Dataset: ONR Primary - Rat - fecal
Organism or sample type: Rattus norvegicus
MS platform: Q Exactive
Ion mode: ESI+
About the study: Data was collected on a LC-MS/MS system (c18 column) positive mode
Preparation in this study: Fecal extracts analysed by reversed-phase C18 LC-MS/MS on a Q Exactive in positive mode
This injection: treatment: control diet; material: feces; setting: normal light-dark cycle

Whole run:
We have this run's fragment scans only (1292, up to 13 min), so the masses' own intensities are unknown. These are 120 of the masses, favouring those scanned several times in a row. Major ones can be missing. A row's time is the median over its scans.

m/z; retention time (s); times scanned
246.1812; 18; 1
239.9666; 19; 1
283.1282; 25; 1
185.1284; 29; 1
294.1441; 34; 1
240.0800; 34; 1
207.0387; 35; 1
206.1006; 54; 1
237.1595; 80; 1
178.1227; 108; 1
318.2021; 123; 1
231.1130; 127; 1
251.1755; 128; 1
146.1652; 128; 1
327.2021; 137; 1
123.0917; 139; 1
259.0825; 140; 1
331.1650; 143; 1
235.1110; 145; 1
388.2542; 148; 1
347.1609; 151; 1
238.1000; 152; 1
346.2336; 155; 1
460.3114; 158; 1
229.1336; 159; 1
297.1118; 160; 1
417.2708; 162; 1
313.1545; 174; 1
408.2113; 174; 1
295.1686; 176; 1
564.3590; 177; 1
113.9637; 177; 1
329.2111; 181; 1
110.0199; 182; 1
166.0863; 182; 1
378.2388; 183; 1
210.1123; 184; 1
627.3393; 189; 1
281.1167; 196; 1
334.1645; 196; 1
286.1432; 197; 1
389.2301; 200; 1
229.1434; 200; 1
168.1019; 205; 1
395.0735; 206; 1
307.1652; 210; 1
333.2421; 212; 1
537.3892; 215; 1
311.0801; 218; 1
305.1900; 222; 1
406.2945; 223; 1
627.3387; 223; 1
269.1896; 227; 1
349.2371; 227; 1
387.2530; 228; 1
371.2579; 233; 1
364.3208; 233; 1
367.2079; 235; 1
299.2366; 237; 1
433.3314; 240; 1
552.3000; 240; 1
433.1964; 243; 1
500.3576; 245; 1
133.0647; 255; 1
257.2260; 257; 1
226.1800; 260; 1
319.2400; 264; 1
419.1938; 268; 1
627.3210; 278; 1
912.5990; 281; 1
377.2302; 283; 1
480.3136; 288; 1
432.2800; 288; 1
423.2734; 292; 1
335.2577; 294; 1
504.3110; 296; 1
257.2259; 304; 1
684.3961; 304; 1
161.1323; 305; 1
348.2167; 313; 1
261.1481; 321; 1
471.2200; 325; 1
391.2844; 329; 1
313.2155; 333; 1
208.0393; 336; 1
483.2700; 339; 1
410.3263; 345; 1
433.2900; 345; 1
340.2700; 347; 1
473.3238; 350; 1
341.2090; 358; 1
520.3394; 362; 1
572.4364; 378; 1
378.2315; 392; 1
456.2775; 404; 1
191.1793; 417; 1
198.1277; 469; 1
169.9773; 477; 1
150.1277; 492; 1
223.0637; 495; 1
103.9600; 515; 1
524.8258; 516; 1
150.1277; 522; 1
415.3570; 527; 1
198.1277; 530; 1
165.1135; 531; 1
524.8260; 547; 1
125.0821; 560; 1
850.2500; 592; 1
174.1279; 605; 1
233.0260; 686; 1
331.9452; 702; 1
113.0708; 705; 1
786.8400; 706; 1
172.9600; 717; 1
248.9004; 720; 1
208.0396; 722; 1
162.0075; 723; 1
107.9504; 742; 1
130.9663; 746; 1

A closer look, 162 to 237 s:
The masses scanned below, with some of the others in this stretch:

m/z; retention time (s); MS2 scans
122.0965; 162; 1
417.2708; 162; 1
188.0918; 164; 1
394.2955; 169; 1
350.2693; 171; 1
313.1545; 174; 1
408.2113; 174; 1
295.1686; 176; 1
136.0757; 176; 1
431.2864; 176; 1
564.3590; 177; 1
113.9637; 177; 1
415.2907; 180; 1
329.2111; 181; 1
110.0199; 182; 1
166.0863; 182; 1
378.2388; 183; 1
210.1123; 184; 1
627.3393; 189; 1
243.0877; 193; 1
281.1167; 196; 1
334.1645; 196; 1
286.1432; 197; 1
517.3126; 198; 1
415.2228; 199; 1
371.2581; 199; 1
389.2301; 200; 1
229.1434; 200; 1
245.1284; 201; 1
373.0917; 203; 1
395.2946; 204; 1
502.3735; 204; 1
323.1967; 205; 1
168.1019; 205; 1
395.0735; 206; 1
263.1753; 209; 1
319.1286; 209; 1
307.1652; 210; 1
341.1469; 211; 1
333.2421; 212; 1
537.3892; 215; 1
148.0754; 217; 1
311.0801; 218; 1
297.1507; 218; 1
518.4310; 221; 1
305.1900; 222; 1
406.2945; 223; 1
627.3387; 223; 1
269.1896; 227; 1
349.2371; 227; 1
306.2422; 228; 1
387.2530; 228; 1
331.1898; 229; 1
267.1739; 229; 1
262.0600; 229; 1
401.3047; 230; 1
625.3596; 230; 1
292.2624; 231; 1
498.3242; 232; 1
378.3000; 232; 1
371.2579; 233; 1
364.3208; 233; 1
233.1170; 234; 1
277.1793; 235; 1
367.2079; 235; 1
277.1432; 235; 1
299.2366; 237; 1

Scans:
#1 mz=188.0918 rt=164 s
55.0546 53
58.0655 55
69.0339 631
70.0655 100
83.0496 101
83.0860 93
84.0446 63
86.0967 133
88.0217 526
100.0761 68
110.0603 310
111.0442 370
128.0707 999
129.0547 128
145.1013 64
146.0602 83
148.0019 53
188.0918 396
Composition C8H14NO4+; not identified further.
Peak assignments: 55.0546 C4H7+ | 58.0655 C3H8N+ | 69.0339 C4H5O+ | 70.0655 C4H8N+ | 83.0496 C5H7O+ | 83.0860 C6H11+ | 84.0446 C4H6NO+ | 86.0967 C5H12N+ | 100.0761 C5H10NO+ loss of C3H4O3 | 110.0603 C6H8NO+ loss of C2H6O3 | 111.0442 C6H7O2+ loss of C2H7NO2 | 128.0707 C6H10NO2+ loss of C2H4O2 | 129.0547 C6H9O3+ loss of C2H5NO | 188.0918 C8H14NO4+ (precursor)

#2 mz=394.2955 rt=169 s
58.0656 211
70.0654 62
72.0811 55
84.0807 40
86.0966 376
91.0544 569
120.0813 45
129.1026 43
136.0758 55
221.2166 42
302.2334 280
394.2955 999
Ion formula probably C23H40NO4+.
Peak assignments: 58.0656 C3H8N+ | 70.0654 C4H8N+ | 72.0811 C4H10N+ | 84.0807 C5H10N+ | 86.0966 C5H12N+ | 91.0544 C7H7+ | 120.0813 C8H10N+ | 136.0758 C8H10NO+ | 302.2334 C16H32NO4+ loss of C7H8 | 394.2955 C23H40NO4+ (precursor)

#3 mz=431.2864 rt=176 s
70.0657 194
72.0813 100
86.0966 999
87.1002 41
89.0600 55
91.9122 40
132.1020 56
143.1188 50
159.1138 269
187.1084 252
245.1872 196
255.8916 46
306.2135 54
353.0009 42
Likely formula C20H38N4O6 ([M+H]+, ion C20H39N4O6+). Class: Carboxylic acids and derivatives.
Peak assignments: 70.0657 C4H8N+ | 72.0813 C4H10N+ | 86.0966 C5H12N+ | 89.0600 C4H9O2+ | 132.1020 C6H14NO2+ | 143.1188 C7H15N2O+ | 159.1138 C7H15N2O2+ | 187.1084 C8H15N2O3+ | 245.1872 C12H25N2O3+

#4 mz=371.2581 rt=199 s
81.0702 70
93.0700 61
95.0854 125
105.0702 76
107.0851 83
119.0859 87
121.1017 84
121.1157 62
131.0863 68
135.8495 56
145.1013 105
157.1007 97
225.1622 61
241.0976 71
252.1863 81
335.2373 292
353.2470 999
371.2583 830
Level 3: related to the [M+H-H2O]+ ion of 12-Ketolithocholic acid, CC(CCC(=O)O)C1CCC2C3CCC4CC(O)CCC4(C)C3CC(=O)C12C, with -H2 (-2.0157 Da). That gives C24H35O3+. Treat the relationship as a lead only.
Peak assignments: 81.0702 C6H9+ | 93.0700 C7H9+ | 95.0854 C7H11+ | 105.0702 C8H9+ | 107.0851 C8H11+ | 119.0859 C9H11+ | 121.1017 C9H13+ | 131.0863 C10H11+ | 145.1013 C11H13+ | 157.1007 C12H13+ | 335.2373 C24H31O+ loss of 2 H2O | 353.2470 C24H33O2+ loss of H2O | 371.2583 C24H35O3+ (precursor)

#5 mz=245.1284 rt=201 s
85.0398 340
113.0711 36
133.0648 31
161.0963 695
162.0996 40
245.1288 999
Composition C14H17N2O2+; not identified further.
Peak assignments: 85.0398 C3H5N2O+ | 113.0711 C5H9N2O+ | 133.0648 C9H9O+ | 161.0963 C11H13O+ loss of C3H4N2O | 245.1288 C14H17N2O2+ (precursor)

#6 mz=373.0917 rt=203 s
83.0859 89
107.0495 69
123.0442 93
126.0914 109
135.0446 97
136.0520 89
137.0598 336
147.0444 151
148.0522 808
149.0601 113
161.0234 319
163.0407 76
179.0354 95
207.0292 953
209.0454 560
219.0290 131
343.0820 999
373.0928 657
Likely formula C19H16O8 ([M+H]+, ion C19H17O8+). Class: Coumarinolignans.
Peak assignments: 107.0495 C7H7O+ | 123.0442 C7H7O2+ | 135.0446 C8H7O2+ | 137.0598 C8H9O2+ | 147.0444 C9H7O2+ | 148.0522 C9H8O2+• | 149.0601 C9H9O2+ | 161.0234 C9H5O3+ | 207.0292 C10H7O5+ | 209.0454 C10H9O5+ | 219.0290 C11H7O5+ | 343.0820 C18H15O7+ loss of CH2O | 373.0928 C19H17O8+ (precursor)
Candidates for C19H16O8 [M+H]+, with the chance of each: COc1c2c(cc3ccc(=O)oc13)OC(c1ccc(O)c(O)c1)C(CO)O2, p=0.14 | COc1cc2ccc(=O)oc2c2c1OC(c1ccc(O)c(O)c1)C(CO)O2 (in silico), p=0.05 | COc1cc2ccc(=O)oc2c2c1OC(CO)C(c1ccc(O)c(O)c1)O2 (in silico), p=0.03 | not listed, p=0.78

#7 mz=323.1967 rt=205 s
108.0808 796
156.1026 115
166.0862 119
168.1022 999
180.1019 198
Ion formula probably C17H27N2O4+.
Peak assignments: 108.0808 C7H10N+ | 156.1026 C8H14NO2+ | 166.0862 C9H12NO2+ | 168.1022 C9H14NO2+ | 180.1019 C10H14NO2+

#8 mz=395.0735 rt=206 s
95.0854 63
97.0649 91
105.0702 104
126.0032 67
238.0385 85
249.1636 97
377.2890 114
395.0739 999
Comes out with scan 6, and the two masses fit one molecule, C19H16O8, as [M+H]+ there and [M+Na]+ here. So this ion is probably C19H16NaO8+.
Peak assignments: 95.0854 C7H11+ | 97.0649 C6H9O+ | 105.0702 C8H9+ | 395.0739 C19H16NaO8+ (precursor)
Candidates for C19H16O8 [M+Na]+, with the chance of each: COc1c2c(cc3ccc(=O)oc13)OC(c1ccc(O)c(O)c1)C(CO)O2, p=0.18 | not listed, p=0.82

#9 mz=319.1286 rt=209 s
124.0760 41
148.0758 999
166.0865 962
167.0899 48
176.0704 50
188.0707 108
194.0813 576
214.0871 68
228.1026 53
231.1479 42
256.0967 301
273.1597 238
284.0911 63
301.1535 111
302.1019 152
Ion formula probably C16H19N2O5+.
Peak assignments: 124.0760 C7H10NO+ | 148.0758 C9H10NO+ | 166.0865 C9H12NO2+ | 176.0704 C10H10NO2+ | 188.0707 C11H10NO2+ | 194.0813 C10H12NO3+ | 214.0871 C13H12NO2+ | 228.1026 C14H14NO2+ loss of C2H5NO3 | 256.0967 C15H14NO3+ loss of CH5NO2 | 284.0911 C16H14NO4+ loss of H2O + NH3 | 302.1019 C16H16NO5+ loss of NH3

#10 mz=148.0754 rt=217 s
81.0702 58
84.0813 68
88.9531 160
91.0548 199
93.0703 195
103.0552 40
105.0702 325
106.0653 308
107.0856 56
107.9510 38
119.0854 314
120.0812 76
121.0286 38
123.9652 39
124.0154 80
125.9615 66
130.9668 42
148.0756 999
Composition C9H10NO+; not identified further.
Peak assignments: 81.0702 C6H9+ loss of C3HNO | 91.0548 C7H7+ loss of C2H3NO | 93.0703 C7H9+ loss of C2HNO | 103.0552 C8H7+ loss of CH3NO | 105.0702 C8H9+ loss of HNCO | 106.0653 C7H8N+ loss of C2H2O | 120.0812 C8H10N+ loss of CO | 148.0756 C9H10NO+ (precursor)
Candidates for C9H9NO [M+H]+, with the chance of each: O=C1CCc2ccccc2N1, p=0.18 | 2,3-dihydro-1H-quinolin-4-one, O=C1CCNc2ccccc21, p=0.07 | Indole-3-carbinol, OCc1c[nH]c2ccccc12, p=0.04 | not listed, p=0.71

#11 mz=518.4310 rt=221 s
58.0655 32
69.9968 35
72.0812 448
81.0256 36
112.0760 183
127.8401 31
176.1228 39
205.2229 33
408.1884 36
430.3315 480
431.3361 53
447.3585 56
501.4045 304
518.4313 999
Composition C31H56N3O3+; not identified further. Class: Steroids and steroid derivatives.
Peak assignments: 58.0655 C3H8N+ | 72.0812 C4H10N+ | 112.0760 C6H10NO+ | 430.3315 C27H44NO3+ loss of C4H12N2 | 447.3585 C27H47N2O3+ loss of C4H9N | 501.4045 C31H53N2O3+ loss of NH3 | 518.4313 C31H56N3O3+ (precursor)

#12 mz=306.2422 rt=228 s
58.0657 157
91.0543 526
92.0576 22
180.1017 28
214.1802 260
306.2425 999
Composition C19H32NO2+; not identified further. Class: Benzene and substituted derivatives.
Peak assignments: 58.0657 C3H8N+ | 91.0543 C7H7+ | 180.1017 C10H14NO2+ | 214.1802 C12H24NO2+ loss of C7H8 | 306.2425 C19H32NO2+ (precursor)

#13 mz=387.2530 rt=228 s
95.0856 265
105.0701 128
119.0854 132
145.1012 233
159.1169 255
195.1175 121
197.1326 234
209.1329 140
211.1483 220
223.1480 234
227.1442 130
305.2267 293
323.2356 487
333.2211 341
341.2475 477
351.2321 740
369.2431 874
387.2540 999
Composition C24H35O4+; not identified further. Class: Steroids and steroid derivatives.
Peak assignments: 95.0856 C7H11+ | 105.0701 C8H9+ | 119.0854 C9H11+ | 145.1012 C11H13+ | 159.1169 C12H15+ | 195.1175 C15H15+ | 197.1326 C15H17+ | 209.1329 C16H17+ | 211.1483 C16H19+ | 223.1480 C17H19+ | 227.1442 C16H19O+ | 305.2267 C23H29+ | 333.2211 C24H29O+ loss of 3 H2O | 341.2475 C23H33O2+ loss of CH2O2 | 351.2321 C24H31O2+ loss of 2 H2O | 369.2431 C24H33O3+ loss of H2O | 387.2540 C24H35O4+ (precursor)
Candidates, with the chance of each: 3a-7,12-diketo-cholanic-acid, CC(CCC(=O)O)C1CCC2C3C(=O)CC4CC(O)CCC4(C)C3CC(=O)C12C as [M+H-H2O]+, p=0.10 | 3,12-Dioxo-5beta-chol-7-en-24-oic Acid, CC(CCC(=O)O)C1CCC2C3=CCC4CC(=O)CCC4(C)C3CC(=O)C21C as [M+H]+, p=0.09 | not listed, p=0.81

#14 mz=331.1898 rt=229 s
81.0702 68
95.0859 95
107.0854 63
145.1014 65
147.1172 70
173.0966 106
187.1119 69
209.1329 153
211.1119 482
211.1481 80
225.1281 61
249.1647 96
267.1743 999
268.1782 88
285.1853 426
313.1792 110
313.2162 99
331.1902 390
Composition C20H27O4+; not identified further. Class: Prenol lipids.
Peak assignments: 81.0702 C6H9+ | 95.0859 C7H11+ | 107.0854 C8H11+ | 145.1014 C11H13+ | 147.1172 C11H15+ | 173.0966 C12H13O+ | 187.1119 C13H15O+ | 209.1329 C16H17+ | 211.1119 C15H15O+ | 211.1481 C16H19+ | 225.1281 C16H17O+ | 249.1647 C19H21+ | 267.1743 C19H23O+ loss of CH2O2 + H2O | 285.1853 C19H25O2+ loss of CH2O2 | 313.1792 C20H25O3+ loss of H2O | 331.1902 C20H27O4+ (precursor)

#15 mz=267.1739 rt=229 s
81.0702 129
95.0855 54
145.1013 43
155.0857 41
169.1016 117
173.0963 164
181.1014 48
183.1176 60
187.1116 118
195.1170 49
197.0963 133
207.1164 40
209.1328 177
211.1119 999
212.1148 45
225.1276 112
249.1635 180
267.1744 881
Composition C19H23O+; not identified further.
Peak assignments: 81.0702 C6H9+ | 95.0855 C7H11+ | 145.1013 C11H13+ | 155.0857 C12H11+ | 169.1016 C13H13+ loss of C6H10O | 173.0963 C12H13O+ loss of C7H10 | 181.1014 C14H13+ loss of C5H10O | 183.1176 C14H15+ loss of C5H8O | 187.1116 C13H15O+ loss of C6H8 | 195.1170 C15H15+ loss of C4H8O | 197.0963 C14H13O+ loss of C5H10 | 207.1164 C16H15+ loss of C3H8O | 209.1328 C16H17+ loss of C3H6O | 211.1119 C15H15O+ loss of C4H8 | 225.1276 C16H17O+ loss of C3H6 | 249.1635 C19H21+ loss of H2O | 267.1744 C19H23O+ (precursor)

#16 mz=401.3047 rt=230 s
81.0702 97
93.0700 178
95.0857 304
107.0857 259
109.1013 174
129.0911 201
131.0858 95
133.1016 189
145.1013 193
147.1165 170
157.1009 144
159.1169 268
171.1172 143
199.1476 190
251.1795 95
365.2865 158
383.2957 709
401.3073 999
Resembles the [M+H-2H2O]+ spectrum of Muricholic acid (CC(CCC(=O)O)C1CCC2C3C(O)C(O)C4CC(O)CCC4(C)C3CCC12C, m/z 373.2737); the precursor differs by +C2H4. That gives C26H41O3+. The formula is firmer than the structure.
Peak assignments: 81.0702 C6H9+ | 93.0700 C7H9+ | 95.0857 C7H11+ | 107.0857 C8H11+ | 109.1013 C8H13+ | 129.0911 C7H13O2+ | 131.0858 C10H11+ | 133.1016 C10H13+ | 145.1013 C11H13+ | 147.1165 C11H15+ | 157.1009 C12H13+ | 159.1169 C12H15+ | 199.1476 C15H19+ | 383.2957 C26H39O2+ loss of H2O | 401.3073 C26H41O3+ (precursor)

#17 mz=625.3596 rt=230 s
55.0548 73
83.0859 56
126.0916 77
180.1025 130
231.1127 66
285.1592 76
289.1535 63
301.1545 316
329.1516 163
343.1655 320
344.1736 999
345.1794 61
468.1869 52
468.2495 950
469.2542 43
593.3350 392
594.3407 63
Likely formula C34H48N4O7 ([M+H]+, ion C34H49N4O7+). Class: Tetrapyrroles and derivatives.
Peak assignments: 55.0548 C4H7+ | 83.0859 C6H11+ | 126.0916 C7H12NO+ | 180.1025 C10H14NO2+ | 231.1127 C13H15N2O2+ | 285.1592 C17H21N2O2+ | 301.1545 C17H21N2O3+ | 329.1516 C21H19N3O+• | 343.1655 C19H23N2O4+ | 344.1736 C19H24N2O4+• | 468.2495 C26H34N3O5+ | 593.3350 C33H45N4O6+ loss of CH4O

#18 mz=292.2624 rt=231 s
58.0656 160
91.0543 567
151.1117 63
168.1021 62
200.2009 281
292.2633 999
Likely formula C19H34NO ([M]+, ion C19H34NO+).
Peak assignments: 58.0656 C3H8N+ | 91.0543 C7H7+ | 151.1117 C10H15O+ | 200.2009 C12H26NO+ loss of C7H8 | 292.2633 C19H34NO+ (precursor)
Candidates for C19H34NO [M]+, with the chance of each: C[N+](C)(CCCCCCCCCCO)Cc1ccccc1 (in silico), p=0.22 | not listed, p=0.78

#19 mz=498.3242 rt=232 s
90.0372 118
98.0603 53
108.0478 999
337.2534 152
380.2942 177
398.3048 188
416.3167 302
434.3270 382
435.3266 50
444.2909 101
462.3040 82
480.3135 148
Likely formula C27H47NO5S ([M+H]+, ion C27H48NO5S+).
Peak assignments: 90.0372 C3H8NS+ | 98.0603 C5H8NO+ | 108.0478 C3H10NOS+ | 337.2534 C24H33O+ | 380.2942 C26H38NO+ | 398.3048 C26H40NO2+ | 416.3167 C26H42NO3+ | 434.3270 C26H44NO4+ loss of CH4OS | 462.3040 C27H44NO3S+ loss of 2 H2O | 480.3135 C27H46NO4S+ loss of H2O
Candidates for C27H47NO5S [M+H]+, with the chance of each: CC(CCC(=O)NCCS(C)=O)C1CCC2C3C(O)CC4CC(O)CCC4(C)C3CC(O)C12C, p=0.19 | CC(CCC(=O)NCCS(C)=O)C1CCC2C3C(O)C(O)C4CC(O)CCC4(C)C3CCC12C (in silico), p=0.11 | not listed, p=0.70

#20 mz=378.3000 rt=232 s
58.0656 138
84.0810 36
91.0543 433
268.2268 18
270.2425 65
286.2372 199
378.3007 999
Composition C23H40NO3+; not identified further.
Peak assignments: 58.0656 C3H8N+ | 84.0810 C5H10N+ | 91.0543 C7H7+ | 268.2268 C16H30NO2+ | 270.2425 C16H32NO2+ | 286.2372 C16H32NO3+ loss of C7H8 | 378.3007 C23H40NO3+ (precursor)

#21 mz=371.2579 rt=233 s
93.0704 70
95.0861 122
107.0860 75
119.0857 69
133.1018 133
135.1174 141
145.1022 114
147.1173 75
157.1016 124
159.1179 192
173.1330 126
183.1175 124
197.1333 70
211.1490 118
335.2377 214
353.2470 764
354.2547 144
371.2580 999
Composition C24H35O3+; not identified further. Class: Steroids and steroid derivatives.
Peak assignments: 93.0704 C7H9+ | 95.0861 C7H11+ | 107.0860 C8H11+ | 119.0857 C9H11+ | 133.1018 C10H13+ | 135.1174 C10H15+ | 145.1022 C11H13+ | 147.1173 C11H15+ | 157.1016 C12H13+ | 159.1179 C12H15+ | 173.1330 C13H17+ | 183.1175 C14H15+ | 197.1333 C15H17+ | 211.1490 C16H19+ | 335.2377 C24H31O+ loss of 2 H2O | 353.2470 C24H33O2+ loss of H2O | 354.2547 C24H34O2+• | 371.2580 C24H35O3+ (precursor)

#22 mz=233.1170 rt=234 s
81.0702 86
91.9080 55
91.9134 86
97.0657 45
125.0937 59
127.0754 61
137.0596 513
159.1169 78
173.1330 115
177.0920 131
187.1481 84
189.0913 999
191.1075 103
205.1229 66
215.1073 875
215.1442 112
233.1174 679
Composition C14H17O3+; not identified further.
Peak assignments: 81.0702 C6H9+ | 97.0657 C6H9O+ | 127.0754 C7H11O2+ | 137.0596 C8H9O2+ loss of C6H8O | 159.1169 C12H15+ loss of C2H2O3 | 177.0920 C11H13O2+ loss of C3H4O | 189.0913 C12H13O2+ loss of C2H4O | 191.1075 C12H15O2+ loss of C2H2O | 205.1229 C13H17O2+ loss of CO | 215.1073 C14H15O2+ loss of H2O | 233.1174 C14H17O3+ (precursor)

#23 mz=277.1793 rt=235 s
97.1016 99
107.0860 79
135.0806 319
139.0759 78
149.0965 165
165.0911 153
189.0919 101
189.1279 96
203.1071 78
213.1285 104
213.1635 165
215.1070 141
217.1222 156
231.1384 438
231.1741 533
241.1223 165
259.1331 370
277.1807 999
Composition C17H25O3+; not identified further.
Peak assignments: 97.1016 C7H13+ | 107.0860 C8H11+ | 135.0806 C9H11O+ | 139.0759 C8H11O2+ | 149.0965 C10H13O+ | 165.0911 C10H13O2+ | 189.0919 C12H13O2+ loss of C5H12O | 189.1279 C13H17O+ loss of C4H8O2 | 203.1071 C13H15O2+ loss of C4H10O | 213.1285 C15H17O+ | 213.1635 C16H21+ loss of CH2O2 + H2O | 215.1070 C14H15O2+ | 217.1222 C14H17O2+ loss of C3H8O | 231.1384 C15H19O2+ loss of C2H6O | 231.1741 C16H23O+ loss of CH2O2 | 277.1807 C17H25O3+ (precursor)
Candidates for C17H24O3 [M+H]+, with the chance of each: 13-Keto-8(14)-Podocarpen-18-oic acid, CC1(C(=O)O)CCCC2(C)C3CCC(=O)C=C3CCC12, p=0.28 | C=C1CCCC2(C)CC3OC(=O)C4(CC4C)C3CC12O, p=0.05 | not listed, p=0.67

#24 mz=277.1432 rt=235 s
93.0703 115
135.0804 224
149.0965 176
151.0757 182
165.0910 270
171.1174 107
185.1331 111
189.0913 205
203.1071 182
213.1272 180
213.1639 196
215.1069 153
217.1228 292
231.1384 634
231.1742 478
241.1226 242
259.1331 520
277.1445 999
Composition C16H21O4+; not identified further.
Peak assignments: 93.0703 C7H9+ | 135.0804 C9H11O+ | 149.0965 C10H13O+ | 151.0757 C9H11O2+ | 165.0910 C10H13O2+ | 171.1174 C13H15+ | 185.1331 C14H17+ loss of C2H4O4 | 189.0913 C12H13O2+ loss of C4H8O2 | 203.1071 C13H15O2+ loss of C3H6O2 | 213.1272 C15H17O+ loss of CH2O2 + H2O | 215.1069 C14H15O2+ loss of C2H6O2 | 217.1228 C14H17O2+ loss of C2H4O2 | 231.1384 C15H19O2+ loss of CH2O2 | 241.1226 C16H17O2+ loss of 2 H2O | 259.1331 C16H19O3+ loss of H2O | 277.1445 C16H21O4+ (precursor)
Candidates, with the chance of each: CC1=C(C)C(=O)C(CCC2(C)CCC(=O)O2)=C(C)C1=O as [M+H]+, p=0.17 | Tocopheronic acid, CC1=C(C)C(=O)C(CCC(C)(O)CCC(=O)O)=C(C)C1=O as [M+H-H2O]+, p=0.11 | CC(=CCC1=C(C)C(=O)C(C)=C(C)C1=O)CCC(=O)O as [M+H]+, p=0.09 | not listed, p=0.63

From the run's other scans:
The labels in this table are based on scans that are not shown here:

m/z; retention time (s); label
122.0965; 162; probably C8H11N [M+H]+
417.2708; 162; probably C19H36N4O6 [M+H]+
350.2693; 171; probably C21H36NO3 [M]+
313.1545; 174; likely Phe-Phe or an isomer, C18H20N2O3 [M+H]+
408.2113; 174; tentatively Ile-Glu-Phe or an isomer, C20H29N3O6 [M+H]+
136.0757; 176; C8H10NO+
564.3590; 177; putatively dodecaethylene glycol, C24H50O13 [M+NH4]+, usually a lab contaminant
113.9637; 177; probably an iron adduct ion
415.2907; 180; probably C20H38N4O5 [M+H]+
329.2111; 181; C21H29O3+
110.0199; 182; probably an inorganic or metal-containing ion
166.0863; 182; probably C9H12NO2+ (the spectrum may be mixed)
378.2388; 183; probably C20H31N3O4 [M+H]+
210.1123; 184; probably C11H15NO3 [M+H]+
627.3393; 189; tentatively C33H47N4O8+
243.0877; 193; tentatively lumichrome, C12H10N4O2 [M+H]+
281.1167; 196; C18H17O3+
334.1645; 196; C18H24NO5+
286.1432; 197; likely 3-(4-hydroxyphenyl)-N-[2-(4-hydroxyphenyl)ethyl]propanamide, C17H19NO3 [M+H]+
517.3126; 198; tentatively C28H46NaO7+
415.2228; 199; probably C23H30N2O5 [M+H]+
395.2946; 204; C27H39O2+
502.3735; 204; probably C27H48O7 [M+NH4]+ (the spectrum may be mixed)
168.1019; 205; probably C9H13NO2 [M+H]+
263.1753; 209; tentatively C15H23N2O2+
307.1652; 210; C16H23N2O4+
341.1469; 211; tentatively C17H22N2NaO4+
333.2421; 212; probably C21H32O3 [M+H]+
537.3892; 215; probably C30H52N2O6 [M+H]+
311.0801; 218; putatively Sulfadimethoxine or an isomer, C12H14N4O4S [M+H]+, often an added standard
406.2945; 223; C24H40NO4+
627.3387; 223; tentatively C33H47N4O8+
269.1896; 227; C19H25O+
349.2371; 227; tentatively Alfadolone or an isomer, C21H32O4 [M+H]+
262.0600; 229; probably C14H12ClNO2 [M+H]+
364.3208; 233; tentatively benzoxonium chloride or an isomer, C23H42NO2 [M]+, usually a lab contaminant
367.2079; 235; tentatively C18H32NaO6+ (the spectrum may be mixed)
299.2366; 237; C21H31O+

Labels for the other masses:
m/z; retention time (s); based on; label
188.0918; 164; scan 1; C8H14NO4+
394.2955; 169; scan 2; tentatively C23H40NO4+
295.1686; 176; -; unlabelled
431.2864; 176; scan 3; probably C20H38N4O6 [M+H]+
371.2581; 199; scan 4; C24H35O3+
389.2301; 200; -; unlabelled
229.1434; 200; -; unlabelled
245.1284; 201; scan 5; C14H17N2O2+
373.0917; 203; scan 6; probably C19H16O8 [M+H]+
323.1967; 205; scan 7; tentatively C17H27N2O4+
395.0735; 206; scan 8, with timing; probably [M+Na]+ of the molecule that gives 373.0917 (C19H16O8)
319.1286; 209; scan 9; tentatively C16H19N2O5+
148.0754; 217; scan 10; C9H10NO+
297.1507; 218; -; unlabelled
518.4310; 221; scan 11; C31H56N3O3+
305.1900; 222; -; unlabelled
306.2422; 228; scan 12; C19H32NO2+
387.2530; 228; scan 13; C24H35O4+
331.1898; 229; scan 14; C20H27O4+
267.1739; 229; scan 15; C19H23O+
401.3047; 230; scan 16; C26H41O3+
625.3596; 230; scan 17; probably C34H48N4O7 [M+H]+
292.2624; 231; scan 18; probably C19H34NO [M]+
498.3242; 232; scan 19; probably C27H47NO5S [M+H]+
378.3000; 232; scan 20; C23H40NO3+
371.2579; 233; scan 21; C24H35O3+
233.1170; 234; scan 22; C14H17O3+
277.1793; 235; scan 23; C17H25O3+
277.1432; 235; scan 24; C16H21O4+

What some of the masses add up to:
- At 203 s, 2 masses probably come from one molecule, C19H16O8: 373.0917 [M+H]+ and 395.0735 [M+Na]+.